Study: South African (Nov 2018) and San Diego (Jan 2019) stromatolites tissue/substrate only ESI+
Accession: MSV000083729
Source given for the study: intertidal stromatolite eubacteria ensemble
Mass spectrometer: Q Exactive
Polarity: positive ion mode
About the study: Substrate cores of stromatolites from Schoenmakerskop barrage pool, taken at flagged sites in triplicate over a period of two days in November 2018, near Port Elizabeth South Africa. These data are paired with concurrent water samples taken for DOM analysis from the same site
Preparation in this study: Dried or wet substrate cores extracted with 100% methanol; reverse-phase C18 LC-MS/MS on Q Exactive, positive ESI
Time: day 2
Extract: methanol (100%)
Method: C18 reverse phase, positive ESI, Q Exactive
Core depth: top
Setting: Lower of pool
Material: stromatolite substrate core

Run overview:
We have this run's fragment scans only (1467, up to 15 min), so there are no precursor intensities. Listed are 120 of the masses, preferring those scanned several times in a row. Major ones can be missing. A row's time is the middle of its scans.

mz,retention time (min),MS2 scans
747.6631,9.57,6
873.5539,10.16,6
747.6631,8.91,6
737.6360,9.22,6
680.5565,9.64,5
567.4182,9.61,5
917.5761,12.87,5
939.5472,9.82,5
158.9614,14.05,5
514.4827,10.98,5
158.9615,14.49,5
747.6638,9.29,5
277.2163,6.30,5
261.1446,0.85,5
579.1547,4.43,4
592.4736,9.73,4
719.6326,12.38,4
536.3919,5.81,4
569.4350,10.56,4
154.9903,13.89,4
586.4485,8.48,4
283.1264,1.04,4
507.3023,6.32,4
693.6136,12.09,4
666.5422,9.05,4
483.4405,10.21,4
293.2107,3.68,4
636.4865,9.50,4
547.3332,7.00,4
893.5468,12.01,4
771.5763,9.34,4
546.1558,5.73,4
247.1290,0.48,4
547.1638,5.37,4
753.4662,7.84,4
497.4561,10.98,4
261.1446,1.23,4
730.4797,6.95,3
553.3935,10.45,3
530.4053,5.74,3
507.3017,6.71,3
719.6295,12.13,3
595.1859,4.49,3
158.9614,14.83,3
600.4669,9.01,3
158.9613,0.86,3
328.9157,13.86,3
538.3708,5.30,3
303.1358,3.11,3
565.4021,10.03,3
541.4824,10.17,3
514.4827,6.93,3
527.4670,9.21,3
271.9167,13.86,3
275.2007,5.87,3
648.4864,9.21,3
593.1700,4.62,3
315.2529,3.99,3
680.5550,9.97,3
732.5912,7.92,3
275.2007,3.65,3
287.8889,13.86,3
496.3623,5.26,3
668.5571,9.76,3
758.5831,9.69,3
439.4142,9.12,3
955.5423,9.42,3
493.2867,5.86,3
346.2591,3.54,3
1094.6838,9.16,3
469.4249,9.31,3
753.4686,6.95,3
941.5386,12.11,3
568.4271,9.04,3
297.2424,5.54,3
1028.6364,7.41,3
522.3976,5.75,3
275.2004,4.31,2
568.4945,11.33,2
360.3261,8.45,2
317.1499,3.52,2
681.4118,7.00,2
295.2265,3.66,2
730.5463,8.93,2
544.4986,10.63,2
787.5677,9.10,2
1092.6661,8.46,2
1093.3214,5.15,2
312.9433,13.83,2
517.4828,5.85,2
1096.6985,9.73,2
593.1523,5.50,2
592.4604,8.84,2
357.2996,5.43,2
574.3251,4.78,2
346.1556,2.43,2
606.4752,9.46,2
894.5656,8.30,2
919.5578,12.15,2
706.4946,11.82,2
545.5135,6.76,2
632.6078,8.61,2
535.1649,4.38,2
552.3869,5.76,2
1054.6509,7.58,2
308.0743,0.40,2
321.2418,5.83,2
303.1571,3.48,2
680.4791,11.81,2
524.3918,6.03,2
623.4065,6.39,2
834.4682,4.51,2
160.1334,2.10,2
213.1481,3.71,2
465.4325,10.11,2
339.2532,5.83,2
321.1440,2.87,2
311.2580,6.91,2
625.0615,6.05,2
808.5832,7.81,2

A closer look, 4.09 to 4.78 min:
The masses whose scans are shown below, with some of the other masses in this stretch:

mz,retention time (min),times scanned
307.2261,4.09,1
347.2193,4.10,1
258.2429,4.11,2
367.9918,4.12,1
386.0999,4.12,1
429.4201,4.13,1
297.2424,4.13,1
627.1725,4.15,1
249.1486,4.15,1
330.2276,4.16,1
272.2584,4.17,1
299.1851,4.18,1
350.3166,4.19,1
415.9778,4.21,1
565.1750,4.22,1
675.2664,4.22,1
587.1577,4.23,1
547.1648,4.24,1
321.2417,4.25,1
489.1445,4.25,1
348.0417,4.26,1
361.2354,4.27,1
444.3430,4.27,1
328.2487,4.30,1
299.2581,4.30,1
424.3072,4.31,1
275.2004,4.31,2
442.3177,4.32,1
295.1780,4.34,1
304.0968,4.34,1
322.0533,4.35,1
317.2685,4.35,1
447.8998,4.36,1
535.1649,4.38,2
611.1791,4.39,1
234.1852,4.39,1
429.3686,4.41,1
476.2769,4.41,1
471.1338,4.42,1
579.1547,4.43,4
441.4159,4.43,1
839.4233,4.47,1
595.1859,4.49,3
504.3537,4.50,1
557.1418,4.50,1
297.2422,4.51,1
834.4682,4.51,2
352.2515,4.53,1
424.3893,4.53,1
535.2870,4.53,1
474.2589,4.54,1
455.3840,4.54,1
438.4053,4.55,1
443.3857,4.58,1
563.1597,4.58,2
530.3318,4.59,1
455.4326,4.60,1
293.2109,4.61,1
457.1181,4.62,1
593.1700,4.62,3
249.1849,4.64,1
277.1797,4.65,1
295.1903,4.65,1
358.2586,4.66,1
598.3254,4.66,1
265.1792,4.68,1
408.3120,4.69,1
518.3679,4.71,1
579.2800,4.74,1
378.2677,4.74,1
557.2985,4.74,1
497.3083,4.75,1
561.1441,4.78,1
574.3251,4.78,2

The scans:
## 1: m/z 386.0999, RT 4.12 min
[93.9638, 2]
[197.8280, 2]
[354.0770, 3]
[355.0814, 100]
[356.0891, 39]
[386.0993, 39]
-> Mass differences fit CH2O to 356.0891. Candidate ion formulas, none certain: C16H21NO8P+ 0.67; C21H17NNaO5+ 0.11; C17H21ClNO7+ 0.08. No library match.

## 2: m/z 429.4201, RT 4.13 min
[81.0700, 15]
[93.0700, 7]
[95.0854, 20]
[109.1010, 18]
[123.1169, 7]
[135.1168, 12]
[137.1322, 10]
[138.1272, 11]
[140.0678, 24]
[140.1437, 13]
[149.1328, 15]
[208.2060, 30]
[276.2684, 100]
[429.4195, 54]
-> [M+H]+ of C29H52N2; a weak lead is CC(C)=CCNCCCCN(CC=C(C)C)CC1C(C)=CCC2C(C)(C)CCCC12C or something close to it.
Peaks:
81.0700 C6H9+
93.0700 C7H9+
95.0854 C7H11+
109.1010 C8H13+
123.1169 C9H15+
135.1168 C10H15+
137.1322 C10H17+
138.1272 C9H16N+
140.1437 C9H18N+
149.1328 C11H17+
208.2060 C14H26N+
276.2684 C19H34N+ loss of C10H19N
429.4195 C29H53N2+ precursor
Chance of each structure for C29H52N2 [M+H]+:
CC(C)=CCNCCCCN(CC=C(C)C)CC1C(C)=CCC2C(C)(C)CCCC12C: 0.19
CC(C)=CCCC(C)=CCCC(C)=CCNCCCCNCC=C(C)CCC=C(C)C (in silico): 0.10
none of these: 0.71

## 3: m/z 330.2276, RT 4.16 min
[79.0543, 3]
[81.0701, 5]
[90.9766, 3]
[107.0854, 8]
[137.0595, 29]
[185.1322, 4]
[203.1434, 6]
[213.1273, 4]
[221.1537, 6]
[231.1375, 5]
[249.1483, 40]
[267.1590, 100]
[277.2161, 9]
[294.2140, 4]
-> Ion C17H32NO5+, likely [M+NH4]+ of C17H28O5; structure open.
Peaks:
81.0701 C6H9+
107.0854 C8H11+
137.0595 C8H9O2+
185.1322 C14H17+
203.1434 C14H19O+
213.1273 C15H17O+
221.1537 C14H21O2+
231.1375 C15H19O2+
249.1483 C15H21O3+
267.1590 C15H23O4+

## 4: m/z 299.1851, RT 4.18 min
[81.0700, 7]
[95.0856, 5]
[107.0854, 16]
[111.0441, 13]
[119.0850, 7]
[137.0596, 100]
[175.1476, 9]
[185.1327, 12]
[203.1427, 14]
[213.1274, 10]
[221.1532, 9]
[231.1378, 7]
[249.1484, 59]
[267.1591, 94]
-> Ion formula C16H27O5+; adduct and structure open.
Peaks:
81.0700 C6H9+
95.0856 C7H11+
107.0854 C8H11+ loss of C8H16O5
111.0441 C6H7O2+ loss of C10H20O3
119.0850 C9H11+ loss of C7H16O5
137.0596 C8H9O2+ loss of C8H18O3
175.1476 C13H19+ loss of C3H8O5
185.1327 C14H17+
203.1427 C14H19O+
213.1274 C15H17O+
221.1532 C14H21O2+ loss of C2H6O3
231.1378 C15H19O2+
249.1484 C15H21O3+
267.1591 C15H23O4+ loss of CH4O

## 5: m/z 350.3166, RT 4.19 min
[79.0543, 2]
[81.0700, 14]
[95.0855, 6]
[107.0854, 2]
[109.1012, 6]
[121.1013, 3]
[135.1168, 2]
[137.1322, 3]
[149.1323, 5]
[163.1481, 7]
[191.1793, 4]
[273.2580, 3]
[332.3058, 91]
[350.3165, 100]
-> Ion C21H40N3O+, likely [M+H]+ of C21H39N3O; structure open.
Peaks:
81.0700 C6H9+
95.0855 C7H11+
109.1012 C8H13+
149.1323 C11H17+
163.1481 C12H19+ loss of C9H21N3O
191.1793 C14H23+ loss of C7H17N3O
332.3058 C21H38N3+ loss of H2O
350.3165 C21H40N3O+ precursor

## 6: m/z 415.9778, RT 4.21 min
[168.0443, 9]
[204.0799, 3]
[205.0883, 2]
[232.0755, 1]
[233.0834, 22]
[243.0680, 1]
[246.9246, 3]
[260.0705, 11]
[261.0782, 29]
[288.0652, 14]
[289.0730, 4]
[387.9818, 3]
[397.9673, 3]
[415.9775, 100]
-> Mass differences fit H2O to 397.9673. Candidate ion formulas, none certain: C18H11BrNO6+ 0.09. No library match.

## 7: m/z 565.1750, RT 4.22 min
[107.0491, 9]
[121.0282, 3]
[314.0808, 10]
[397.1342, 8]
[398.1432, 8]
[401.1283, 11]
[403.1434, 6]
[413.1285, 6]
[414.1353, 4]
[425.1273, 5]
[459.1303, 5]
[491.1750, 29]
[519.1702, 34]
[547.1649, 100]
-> Ion C36H25N2O5+, likely [M+H]+ of C36H24N2O5; structure open.
Peaks:
107.0491 C7H7O+
314.0808 C20H12NO3+
397.1342 C28H17N2O+ loss of C8H8O4
401.1283 C27H17N2O2+ loss of C9H8O3
403.1434 C27H19N2O2+ loss of C9H6O3
413.1285 C28H17N2O2+ loss of C8H8O3
425.1273 C29H17N2O2+ loss of C7H8O3
491.1750 C34H23N2O2+ loss of C2H2O3
519.1702 C35H23N2O3+ loss of CH2O2
547.1649 C36H23N2O4+ loss of H2O
Chance of each structure for C36H24N2O5 [M+H]+:
O=C1C(=Cc2ccc(O)cc2)c2[nH]c3ccccc3c2C1=C1C(=O)C(O)(Cc2ccc(O)cc2)c2[nH]c3ccccc3c21: 0.24
O=C1C(=Cc2ccc(O)cc2)c2[nH]c3ccccc3c2C1=C1C(=O)C(O)(C(O)c2ccccc2)c2[nH]c3ccccc3c21 (in silico): 0.06
none of these: 0.70

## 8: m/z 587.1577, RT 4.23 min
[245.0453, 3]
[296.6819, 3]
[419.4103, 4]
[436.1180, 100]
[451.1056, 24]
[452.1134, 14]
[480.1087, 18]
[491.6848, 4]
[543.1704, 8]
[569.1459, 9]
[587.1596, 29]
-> Appears at about the same time as scan 7, and the two masses fit one molecule, C36H24N2O5, as [M+H]+ there and [M+Na]+ here. The ion is then C36H24N2NaO5+.
Peaks:
436.1180 C27H18NO5+ loss of C9H6NNa
451.1056 C28H16N2NaO3+ loss of C8H8O2
452.1134 C28H17N2NaO3+•
569.1459 C36H22N2NaO4+ loss of H2O
587.1596 C36H24N2NaO5+ precursor

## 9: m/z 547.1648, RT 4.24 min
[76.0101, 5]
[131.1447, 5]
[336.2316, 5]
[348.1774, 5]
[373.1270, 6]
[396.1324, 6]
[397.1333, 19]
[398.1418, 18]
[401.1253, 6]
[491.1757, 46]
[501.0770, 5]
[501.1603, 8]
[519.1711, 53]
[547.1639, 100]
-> Elutes with scan 7, and together they fit one molecule, C36H24N2O5, as [M+H]+ there and [M+H-H2O]+ here. The ion is then C36H23N2O4+.
Peaks:
397.1333 C28H17N2O+ loss of C8H6O3
398.1418 C28H18N2O+•
491.1757 C34H23N2O2+ loss of C2O2
501.1603 C35H21N2O2+ loss of CH2O2
519.1711 C35H23N2O3+ loss of CO
547.1639 C36H23N2O4+ precursor

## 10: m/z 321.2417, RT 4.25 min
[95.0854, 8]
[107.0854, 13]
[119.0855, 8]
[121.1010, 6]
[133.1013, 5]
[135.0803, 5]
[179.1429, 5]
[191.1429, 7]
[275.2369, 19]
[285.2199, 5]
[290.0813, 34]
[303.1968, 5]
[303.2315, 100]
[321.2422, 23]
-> [M+H]+ of C20H32O3; a weak lead is 12,15-Epoxy-13,14-dimethyloctadeca-12,14,16-trienoic acid, CC=Cc1oc(CCCCCCCCCCC(=O)O)c(C)c1C or something close to it.
Peaks:
95.0854 C7H11+
107.0854 C8H11+
119.0855 C9H11+
121.1010 C9H13+
133.1013 C10H13+ loss of C10H20O3
135.0803 C9H11O+ loss of C11H22O2
179.1429 C12H19O+ loss of C8H14O2
191.1429 C13H19O+ loss of C7H14O2
275.2369 C19H31O+ loss of CH2O2
303.2315 C20H31O2+ loss of H2O
321.2422 C20H33O3+ precursor

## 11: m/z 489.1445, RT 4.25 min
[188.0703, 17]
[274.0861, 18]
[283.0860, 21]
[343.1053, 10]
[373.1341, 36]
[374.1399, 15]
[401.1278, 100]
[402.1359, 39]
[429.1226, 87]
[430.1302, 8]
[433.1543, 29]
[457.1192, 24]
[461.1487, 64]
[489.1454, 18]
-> Best ion formula, uncertain: C30H21N2O5+.
Peaks:
188.0703 C11H10NO2+
274.0861 C18H12NO2+
283.0860 C19H11N2O+
373.1341 C26H17N2O+ loss of C4H4O4
401.1278 C27H17N2O2+ loss of C3H4O3
402.1359 C27H18N2O2+•
429.1226 C28H17N2O3+ loss of C2H4O2
433.1543 C28H21N2O3+ loss of C2O2
457.1192 C29H17N2O4+ loss of CH4O
461.1487 C29H21N2O4+ loss of CO
489.1454 C30H21N2O5+ precursor

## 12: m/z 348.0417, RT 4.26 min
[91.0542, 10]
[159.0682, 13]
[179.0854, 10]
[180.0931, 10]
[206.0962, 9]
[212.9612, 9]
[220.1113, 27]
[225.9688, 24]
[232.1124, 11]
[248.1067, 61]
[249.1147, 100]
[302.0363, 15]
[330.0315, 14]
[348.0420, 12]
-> Mass differences fit H2O to 330.0315, CH2O2 to 302.0363. By mass alone: 91.0542 C7H7+. No confident formula. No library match.

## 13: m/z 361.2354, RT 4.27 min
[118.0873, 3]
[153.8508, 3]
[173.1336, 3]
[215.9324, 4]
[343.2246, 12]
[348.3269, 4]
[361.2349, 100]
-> Best ion formula, uncertain: C20H34NaO4+.

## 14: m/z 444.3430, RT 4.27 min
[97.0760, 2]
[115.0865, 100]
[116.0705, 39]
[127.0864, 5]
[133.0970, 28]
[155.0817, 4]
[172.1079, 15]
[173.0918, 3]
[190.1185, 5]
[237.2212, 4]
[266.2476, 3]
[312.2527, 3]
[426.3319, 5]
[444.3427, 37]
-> Ion C23H46N3O5+, likely [M+H]+ of C23H45N3O5; structure open.
Peaks:
115.0865 C5H11N2O+
116.0705 C5H10NO2+
127.0864 C6H11N2O+
133.0970 C5H13N2O2+
172.1079 C7H14N3O2+
190.1185 C7H16N3O3+
426.3319 C23H44N3O4+ loss of H2O
444.3427 C23H46N3O5+ precursor
Chance of each structure for C23H45N3O5 [M+H]+:
CCCCCCCCCCCCCC(O)CC(=O)NCC(=O)NC(CCCN)C(=O)O (in silico): 0.21
none of these: 0.79

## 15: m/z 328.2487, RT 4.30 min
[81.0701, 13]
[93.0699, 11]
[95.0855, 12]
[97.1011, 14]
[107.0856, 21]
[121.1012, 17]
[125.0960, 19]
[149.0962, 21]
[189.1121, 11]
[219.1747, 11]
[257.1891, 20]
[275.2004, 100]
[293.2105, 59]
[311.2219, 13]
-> Ion formula C18H34NO4+; adduct and structure open.
Peaks:
81.0701 C6H9+
93.0699 C7H9+
95.0855 C7H11+
97.1011 C7H13+
107.0856 C8H11+
121.1012 C9H13+
125.0960 C8H13O+
149.0962 C10H13O+
189.1121 C9H17O4+ loss of C9H17N
219.1747 C15H23O+
257.1891 C18H25O+
275.2004 C18H27O2+ loss of 2 H2O + NH3
293.2105 C18H29O3+ loss of H2O + NH3
311.2219 C18H31O4+ loss of NH3

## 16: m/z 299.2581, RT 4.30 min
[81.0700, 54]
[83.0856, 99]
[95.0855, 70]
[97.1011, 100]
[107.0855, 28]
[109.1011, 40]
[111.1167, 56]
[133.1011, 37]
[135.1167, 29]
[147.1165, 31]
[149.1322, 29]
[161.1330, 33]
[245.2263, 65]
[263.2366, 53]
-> Ion C18H35O3+, likely [M+H]+ of C18H34O3; structure open.
Peaks:
81.0700 C6H9+
83.0856 C6H11+
95.0855 C7H11+
97.1011 C7H13+
107.0855 C8H11+
109.1011 C8H13+ loss of C10H22O3
111.1167 C8H15+ loss of C10H20O3
133.1011 C10H13+
135.1167 C10H15+
147.1165 C11H15+
149.1322 C11H17+
161.1330 C12H17+
245.2263 C18H29+ loss of 3 H2O
263.2366 C18H31O+ loss of 2 H2O
Chance of each structure for C18H34O3 [M+H]+:
FA 18:1+1O, CCCCCCCCC1OC1CCCCCCCC(=O)O: 0.15
10-Oxooctadecanoic acid, CCCCCCCCC(=O)CCCCCCCCC(=O)O: 0.05
12-Oxooctadecanoic acid, CCCCCCC(=O)CCCCCCCCCCC(=O)O: 0.04
none of these: 0.76

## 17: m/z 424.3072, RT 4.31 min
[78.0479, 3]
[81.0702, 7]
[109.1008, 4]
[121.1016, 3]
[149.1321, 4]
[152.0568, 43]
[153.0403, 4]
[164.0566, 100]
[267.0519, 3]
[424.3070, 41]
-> Best ion formula, uncertain: C25H38N5O+.
Peaks:
81.0702 C6H9+
149.1321 C11H17+
152.0568 C5H6N5O+
164.0566 C6H6N5O+
424.3070 C25H38N5O+ precursor
Chance of each structure for C25H37N5O [M+H]+:
C=C1CCCC2C1(C)CCC(C)C2(C)CCC1(C)CCn2cnc3ncnc(c32)N1O: 0.17
C=C1CCC2C(C)(C)CCCC2(C)C1CCC(C)=CCn1c(=O)[nH]c2ncnc(N)c21 (in silico): 0.06
none of these: 0.77

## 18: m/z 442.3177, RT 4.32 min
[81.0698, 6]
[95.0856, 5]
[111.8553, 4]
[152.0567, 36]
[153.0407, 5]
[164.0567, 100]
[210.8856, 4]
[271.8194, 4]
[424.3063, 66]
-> Ion C25H40N5O2+, likely [M+H]+ of C25H39N5O2; structure open.
Peaks:
81.0698 C6H9+
95.0856 C7H11+
152.0567 C5H6N5O+
153.0407 C5H5N4O2+
164.0567 C6H6N5O+
424.3063 C25H38N5O+ loss of H2O

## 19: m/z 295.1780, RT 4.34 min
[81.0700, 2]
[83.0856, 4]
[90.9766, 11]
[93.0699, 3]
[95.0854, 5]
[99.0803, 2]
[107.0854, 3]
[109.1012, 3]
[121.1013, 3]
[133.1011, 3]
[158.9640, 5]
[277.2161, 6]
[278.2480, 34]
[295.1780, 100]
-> By mass alone: 133.1011 C10H13+, 121.1013 C9H13+, 109.1012 C8H13+, 107.0854 C8H11+, 99.0803 C6H11O+, 95.0854 C7H11+, 93.0699 C7H9+, 83.0856 C6H11+, 81.0700 C6H9+. No confident formula. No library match.

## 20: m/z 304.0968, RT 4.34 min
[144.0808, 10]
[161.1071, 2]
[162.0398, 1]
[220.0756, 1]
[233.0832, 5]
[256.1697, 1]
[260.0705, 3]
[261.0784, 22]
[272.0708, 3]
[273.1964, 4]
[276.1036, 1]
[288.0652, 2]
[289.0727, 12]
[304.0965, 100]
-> Ion formula C19H14NO3+; adduct and structure open.
Peaks:
220.0756 C15H10NO+ loss of C4H4O2
233.0832 C16H11NO+•
260.0705 C17H10NO2+ loss of C2H4O
261.0784 C17H11NO2+•
272.0708 C18H10NO2+ loss of CH4O
288.0652 C18H10NO3+ loss of CH4
289.0727 C18H11NO3+•
304.0965 C19H14NO3+ precursor

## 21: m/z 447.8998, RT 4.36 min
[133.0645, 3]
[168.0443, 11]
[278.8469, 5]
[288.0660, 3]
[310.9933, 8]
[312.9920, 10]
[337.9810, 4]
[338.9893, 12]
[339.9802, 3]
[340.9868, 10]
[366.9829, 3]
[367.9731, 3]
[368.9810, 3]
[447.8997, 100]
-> No confident formula. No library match.

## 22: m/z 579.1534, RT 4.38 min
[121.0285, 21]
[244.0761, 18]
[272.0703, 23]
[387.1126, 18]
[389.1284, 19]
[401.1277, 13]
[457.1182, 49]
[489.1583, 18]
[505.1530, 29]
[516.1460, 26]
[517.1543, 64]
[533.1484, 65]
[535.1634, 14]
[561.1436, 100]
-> Ion C36H23N2O6+, likely [M+H]+ of C36H22N2O6; structure open.
Peaks:
121.0285 C7H5O2+
244.0761 C17H10NO+
272.0703 C18H10NO2+
387.1126 C26H15N2O2+ loss of C10H8O4
389.1284 C26H17N2O2+ loss of C10H6O4
401.1277 C27H17N2O2+ loss of C9H6O4
457.1182 C29H17N2O4+ loss of C7H6O2
489.1583 C34H21N2O2+ loss of C2H2O4
505.1530 C34H21N2O3+ loss of C2H2O3
516.1460 C35H20N2O3+•
517.1543 C35H21N2O3+ loss of CH2O3
533.1484 C35H21N2O4+ loss of CH2O2
535.1634 C35H23N2O4+ loss of CO2
561.1436 C36H21N2O5+ loss of H2O

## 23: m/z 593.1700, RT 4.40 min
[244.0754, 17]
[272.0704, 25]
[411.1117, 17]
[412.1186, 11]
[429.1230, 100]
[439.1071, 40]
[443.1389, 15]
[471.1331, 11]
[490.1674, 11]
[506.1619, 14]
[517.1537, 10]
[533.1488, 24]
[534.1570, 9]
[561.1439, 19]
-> Mass differences fit CH4O to 561.1439, C2H4O2 to 533.1488. Candidate ion formulas, none certain: C29H29N4O8S+ 0.17. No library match.

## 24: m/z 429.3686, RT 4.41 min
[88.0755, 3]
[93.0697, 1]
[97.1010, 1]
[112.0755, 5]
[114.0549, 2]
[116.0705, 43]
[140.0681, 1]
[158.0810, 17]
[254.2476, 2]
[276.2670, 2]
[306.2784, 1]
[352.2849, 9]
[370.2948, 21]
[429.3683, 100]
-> Best ion formula, uncertain: C24H49N2O4+.
Peaks:
88.0755 C4H10NO+
112.0755 C6H10NO+
114.0549 C5H8NO2+
116.0705 C5H10NO2+
158.0810 C7H12NO3+
352.2849 C21H38NO3+
370.2948 C21H40NO4+ loss of C3H9N
429.3683 C24H49N2O4+ precursor

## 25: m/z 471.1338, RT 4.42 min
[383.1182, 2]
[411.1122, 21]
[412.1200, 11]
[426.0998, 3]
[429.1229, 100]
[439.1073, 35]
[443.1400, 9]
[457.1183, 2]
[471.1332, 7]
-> Mass differences fit CH4O to 439.1073, C2H2O to 429.1229, C2H4O2 to 411.1122. Candidate ion formulas, none certain: C17H27O15+ 0.74; C30H19N2O4+ 0.24. The first would be C17H26O15 as [M+H]+. If C17H27O15+: assigned ions: 443.1400 C16H27O14+, 439.1073 C16H23O14+, 429.1229 C15H25O14+, 411.1122 C15H23O13+. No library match.

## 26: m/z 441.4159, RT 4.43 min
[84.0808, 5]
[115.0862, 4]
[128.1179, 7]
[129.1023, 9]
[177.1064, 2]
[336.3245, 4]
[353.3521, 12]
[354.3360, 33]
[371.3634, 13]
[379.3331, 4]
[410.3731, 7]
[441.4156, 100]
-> Mass differences fit CH5N to 410.3731. By mass alone: 129.1023 C6H13N2O+, 128.1179 C6H14N3+, 115.0862 C5H11N2O+, 84.0808 C5H10N+. Candidate ion formulas, none certain: C25H53N4O2+ 0.44. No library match.

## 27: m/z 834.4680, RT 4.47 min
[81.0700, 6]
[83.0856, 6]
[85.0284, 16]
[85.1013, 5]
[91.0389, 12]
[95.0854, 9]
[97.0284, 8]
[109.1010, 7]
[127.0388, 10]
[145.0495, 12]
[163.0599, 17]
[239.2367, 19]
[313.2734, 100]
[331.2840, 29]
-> Ion C37H72NO19+, likely [M+NH4]+ of C37H68O19; structure open.
Peaks:
81.0700 C6H9+
83.0856 C6H11+
85.0284 C4H5O2+
85.1013 C6H13+
91.0389 C3H7O3+
95.0854 C7H11+
97.0284 C5H5O2+
109.1010 C8H13+
127.0388 C6H7O3+
145.0495 C6H9O4+
163.0599 C6H11O5+
239.2367 C16H31O+
313.2734 C19H37O3+
331.2840 C19H39O4+

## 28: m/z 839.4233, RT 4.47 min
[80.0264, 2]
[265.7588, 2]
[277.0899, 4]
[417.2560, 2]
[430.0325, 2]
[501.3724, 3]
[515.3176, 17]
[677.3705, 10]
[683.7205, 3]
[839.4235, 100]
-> Comes out with scan 27, and the two masses fit one molecule, C37H68O19, as [M+NH4]+ there and [M+Na]+ here. That would make the ion C37H68NaO19+.
Peaks:
80.0264 C5H4O+•
277.0899 C9H18NaO8+
515.3176 C25H48NaO9+
677.3705 C31H58NaO14+ loss of C6H10O5
839.4235 C37H68NaO19+ precursor

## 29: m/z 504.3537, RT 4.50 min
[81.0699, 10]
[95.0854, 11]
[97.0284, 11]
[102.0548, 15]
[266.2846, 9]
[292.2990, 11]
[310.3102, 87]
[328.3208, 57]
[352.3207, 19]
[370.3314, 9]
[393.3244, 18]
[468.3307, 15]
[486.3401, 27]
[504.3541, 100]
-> Ion C26H50NO8+, likely [M+H]+ of C26H49NO8; structure open.
Peaks:
81.0699 C6H9+
95.0854 C7H11+
97.0284 C5H5O2+
102.0548 C4H8NO2+
266.2846 C18H36N+
292.2990 C20H38N+
310.3102 C20H40NO+ loss of C6H10O7
328.3208 C20H42NO2+ loss of C6H8O6
352.3207 C22H42NO2+ loss of C4H8O6
370.3314 C22H44NO3+ loss of C4H6O5
393.3244 C24H43NO3+•
468.3307 C26H46NO6+ loss of 2 H2O
504.3541 C26H50NO8+ precursor

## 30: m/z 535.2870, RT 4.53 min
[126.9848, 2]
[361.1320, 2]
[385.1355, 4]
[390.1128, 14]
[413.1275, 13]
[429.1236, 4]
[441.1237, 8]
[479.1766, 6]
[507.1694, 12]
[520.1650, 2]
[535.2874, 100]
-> Ion formula C27H44NaO9+; adduct and structure open. Another ion of the same compound would help confirm this.

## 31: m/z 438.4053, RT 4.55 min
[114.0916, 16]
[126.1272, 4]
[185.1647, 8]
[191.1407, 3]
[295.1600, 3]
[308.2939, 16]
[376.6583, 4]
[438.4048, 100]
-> By mass alone: 126.1272 C8H16N+, 114.0916 C6H12NO+. Candidate ion formulas, none certain: C26H52N3O2+ 0.41. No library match.

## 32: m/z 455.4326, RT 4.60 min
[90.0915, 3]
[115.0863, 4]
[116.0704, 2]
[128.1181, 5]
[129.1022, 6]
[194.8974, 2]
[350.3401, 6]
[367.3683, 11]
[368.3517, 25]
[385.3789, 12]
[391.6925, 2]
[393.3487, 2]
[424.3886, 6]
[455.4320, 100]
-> By mass alone: 129.1022 C6H13N2O+, 128.1181 C6H14N3+, 116.0704 C5H10NO2+, 115.0863 C5H11N2O+, 90.0915 C4H12NO+. Candidate ion formulas, none certain: C26H55N4O2+ 0.31. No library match.

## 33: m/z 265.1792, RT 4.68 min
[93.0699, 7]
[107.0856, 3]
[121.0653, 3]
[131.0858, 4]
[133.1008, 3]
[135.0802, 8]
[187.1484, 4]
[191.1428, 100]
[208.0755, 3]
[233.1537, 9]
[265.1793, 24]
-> Ion C16H25O3+, likely [M+H]+ of C16H24O3; structure open.
Peaks:
93.0699 C7H9+ loss of C9H16O3
131.0858 C10H11+ loss of C6H14O3
135.0802 C9H11O+ loss of C7H14O2
191.1428 C13H19O+ loss of C3H6O2
233.1537 C15H21O2+ loss of CH4O
265.1793 C16H25O3+ precursor

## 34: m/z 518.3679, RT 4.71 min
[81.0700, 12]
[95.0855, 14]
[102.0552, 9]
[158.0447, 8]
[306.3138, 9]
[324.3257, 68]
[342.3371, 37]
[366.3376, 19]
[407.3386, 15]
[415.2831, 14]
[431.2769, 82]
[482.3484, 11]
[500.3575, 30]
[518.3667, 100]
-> Best ion formula, uncertain: C27H52NO8+.
Peaks:
81.0700 C6H9+
95.0855 C7H11+
102.0552 C4H8NO2+
158.0447 C6H8NO4+
324.3257 C21H42NO+ loss of C6H10O7
342.3371 C21H44NO2+ loss of C6H8O6
366.3376 C23H44NO2+ loss of C4H8O6
407.3386 C25H45NO3+•
415.2831 C26H39O4+
482.3484 C27H48NO6+ loss of 2 H2O
500.3575 C27H50NO7+ loss of H2O
518.3667 C27H52NO8+ precursor

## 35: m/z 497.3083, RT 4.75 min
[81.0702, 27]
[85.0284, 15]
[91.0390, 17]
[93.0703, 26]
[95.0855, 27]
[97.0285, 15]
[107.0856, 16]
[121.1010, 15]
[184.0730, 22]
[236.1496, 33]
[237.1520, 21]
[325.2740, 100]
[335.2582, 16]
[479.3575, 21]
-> By mass alone: 121.1010 C9H13+, 107.0856 C8H11+, 97.0285 C5H5O2+, 95.0855 C7H11+, 93.0703 C7H9+, 91.0390 C3H7O3+, 85.0284 C4H5O2+, 81.0702 C6H9+. No confident formula. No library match.

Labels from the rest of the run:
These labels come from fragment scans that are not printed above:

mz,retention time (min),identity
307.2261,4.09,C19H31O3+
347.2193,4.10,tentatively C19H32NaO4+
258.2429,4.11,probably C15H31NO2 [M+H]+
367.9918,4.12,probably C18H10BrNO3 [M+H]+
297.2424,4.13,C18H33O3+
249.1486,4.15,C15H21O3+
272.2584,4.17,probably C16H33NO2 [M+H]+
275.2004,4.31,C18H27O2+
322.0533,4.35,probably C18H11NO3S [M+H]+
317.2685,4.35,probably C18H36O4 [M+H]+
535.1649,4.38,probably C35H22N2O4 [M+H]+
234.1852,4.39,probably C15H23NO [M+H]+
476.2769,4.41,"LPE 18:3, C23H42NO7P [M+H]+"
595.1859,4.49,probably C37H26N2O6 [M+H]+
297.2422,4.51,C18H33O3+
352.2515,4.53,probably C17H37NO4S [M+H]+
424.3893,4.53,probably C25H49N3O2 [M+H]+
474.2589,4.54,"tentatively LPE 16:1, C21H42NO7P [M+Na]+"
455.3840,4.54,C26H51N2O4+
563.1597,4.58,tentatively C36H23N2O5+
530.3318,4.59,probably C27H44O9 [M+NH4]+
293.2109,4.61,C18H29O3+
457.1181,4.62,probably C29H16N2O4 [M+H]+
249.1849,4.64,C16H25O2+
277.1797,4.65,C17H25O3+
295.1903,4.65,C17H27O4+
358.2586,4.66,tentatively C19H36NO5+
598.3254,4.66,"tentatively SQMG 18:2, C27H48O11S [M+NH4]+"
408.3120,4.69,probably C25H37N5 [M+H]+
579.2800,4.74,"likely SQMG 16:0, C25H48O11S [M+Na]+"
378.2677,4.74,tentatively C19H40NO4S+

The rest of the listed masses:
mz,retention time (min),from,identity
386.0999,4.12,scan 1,unassigned
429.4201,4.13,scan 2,"tentatively CC(C)=CCNCCCCN(CC=C(C)C)CC1C(C)=CCC2C(C)(C)CCCC12C or an isomer, C29H52N2 [M+H]+"
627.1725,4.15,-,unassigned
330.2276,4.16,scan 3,probably C17H28O5 [M+NH4]+
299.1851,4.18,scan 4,C16H27O5+
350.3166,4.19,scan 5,probably C21H39N3O [M+H]+
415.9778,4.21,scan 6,unassigned
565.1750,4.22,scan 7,probably C36H24N2O5 [M+H]+
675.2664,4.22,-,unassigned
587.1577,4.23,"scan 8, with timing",probably [M+Na]+ of the molecule that gives 565.1750 (C36H24N2O5)
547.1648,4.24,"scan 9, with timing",probably [M+H-H2O]+ of the molecule that gives 565.1750 (C36H24N2O5)
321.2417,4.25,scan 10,"tentatively 12,15-Epoxy-13,14-dimethyloctadeca-12,14,16-trienoic acid or an isomer, C20H32O3 [M+H]+"
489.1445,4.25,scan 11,tentatively C30H21N2O5+
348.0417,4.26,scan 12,unassigned
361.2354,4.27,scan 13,tentatively C20H34NaO4+
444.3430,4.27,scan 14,probably C23H45N3O5 [M+H]+
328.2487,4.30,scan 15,C18H34NO4+
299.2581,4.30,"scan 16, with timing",probably [M+H-H2O]+ of the molecule that gives 317.2685 (C18H36O4)
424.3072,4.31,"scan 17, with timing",probably [M+H-H2O]+ of the molecule that gives 442.3177 (C25H39N5O2)
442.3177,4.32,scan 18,probably C25H39N5O2 [M+H]+
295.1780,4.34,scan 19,unassigned
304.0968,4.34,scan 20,C19H14NO3+
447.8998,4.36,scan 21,unassigned
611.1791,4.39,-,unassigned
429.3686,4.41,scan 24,tentatively C24H49N2O4+
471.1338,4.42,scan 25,unassigned
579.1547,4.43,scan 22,probably C36H22N2O6 [M+H]+
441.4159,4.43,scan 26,unassigned
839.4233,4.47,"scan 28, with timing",probably [M+Na]+ of the molecule that gives 834.4682 (C37H68O19)
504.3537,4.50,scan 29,probably C26H49NO8 [M+H]+
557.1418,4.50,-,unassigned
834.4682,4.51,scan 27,probably C37H68O19 [M+NH4]+
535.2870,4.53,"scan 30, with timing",probably [M+Na]+ of the molecule that gives 530.3318 (C27H44O9)
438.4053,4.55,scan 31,unassigned
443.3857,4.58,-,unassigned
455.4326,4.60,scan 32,unassigned
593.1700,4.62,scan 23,unassigned
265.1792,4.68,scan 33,probably C16H24O3 [M+H]+
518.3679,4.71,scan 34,tentatively C27H52NO8+
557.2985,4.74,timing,probably [M+H]+ of the molecule that gives 579.2800 (likely SQMG 16:0)
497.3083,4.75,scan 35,unassigned
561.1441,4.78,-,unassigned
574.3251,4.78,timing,probably [M+NH4]+ of the molecule that gives 579.2800 (likely SQMG 16:0)

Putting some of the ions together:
- At 4.22 min, 3 masses probably come from one molecule, C36H24N2O5: 565.1750 [M+H]+, 587.1577 [M+Na]+ and 547.1648 [M+H-H2O]+.
- At 4.32 min, 2 masses probably come from one molecule, C25H39N5O2: 442.3177 [M+H]+ and 424.3072 [M+H-H2O]+.
- At 4.35 min, 2 masses probably come from one molecule, C18H36O4: 317.2685 [M+H]+ and 299.2581 [M+H-H2O]+.
- At 4.51 min, 2 masses probably come from one molecule, C37H68O19: 834.4682 [M+NH4]+ and 839.4233 [M+Na]+.
- At 4.59 min, 2 masses probably come from one molecule, C27H44O9: 530.3318 [M+NH4]+ and 535.2870 [M+Na]+.
- At 4.74 min, 3 masses probably come from one molecule, likely SQMG 16:0 (C25H48O11S): 579.2800 [M+Na]+, 557.2985 [M+H]+ and 574.3251 [M+NH4]+.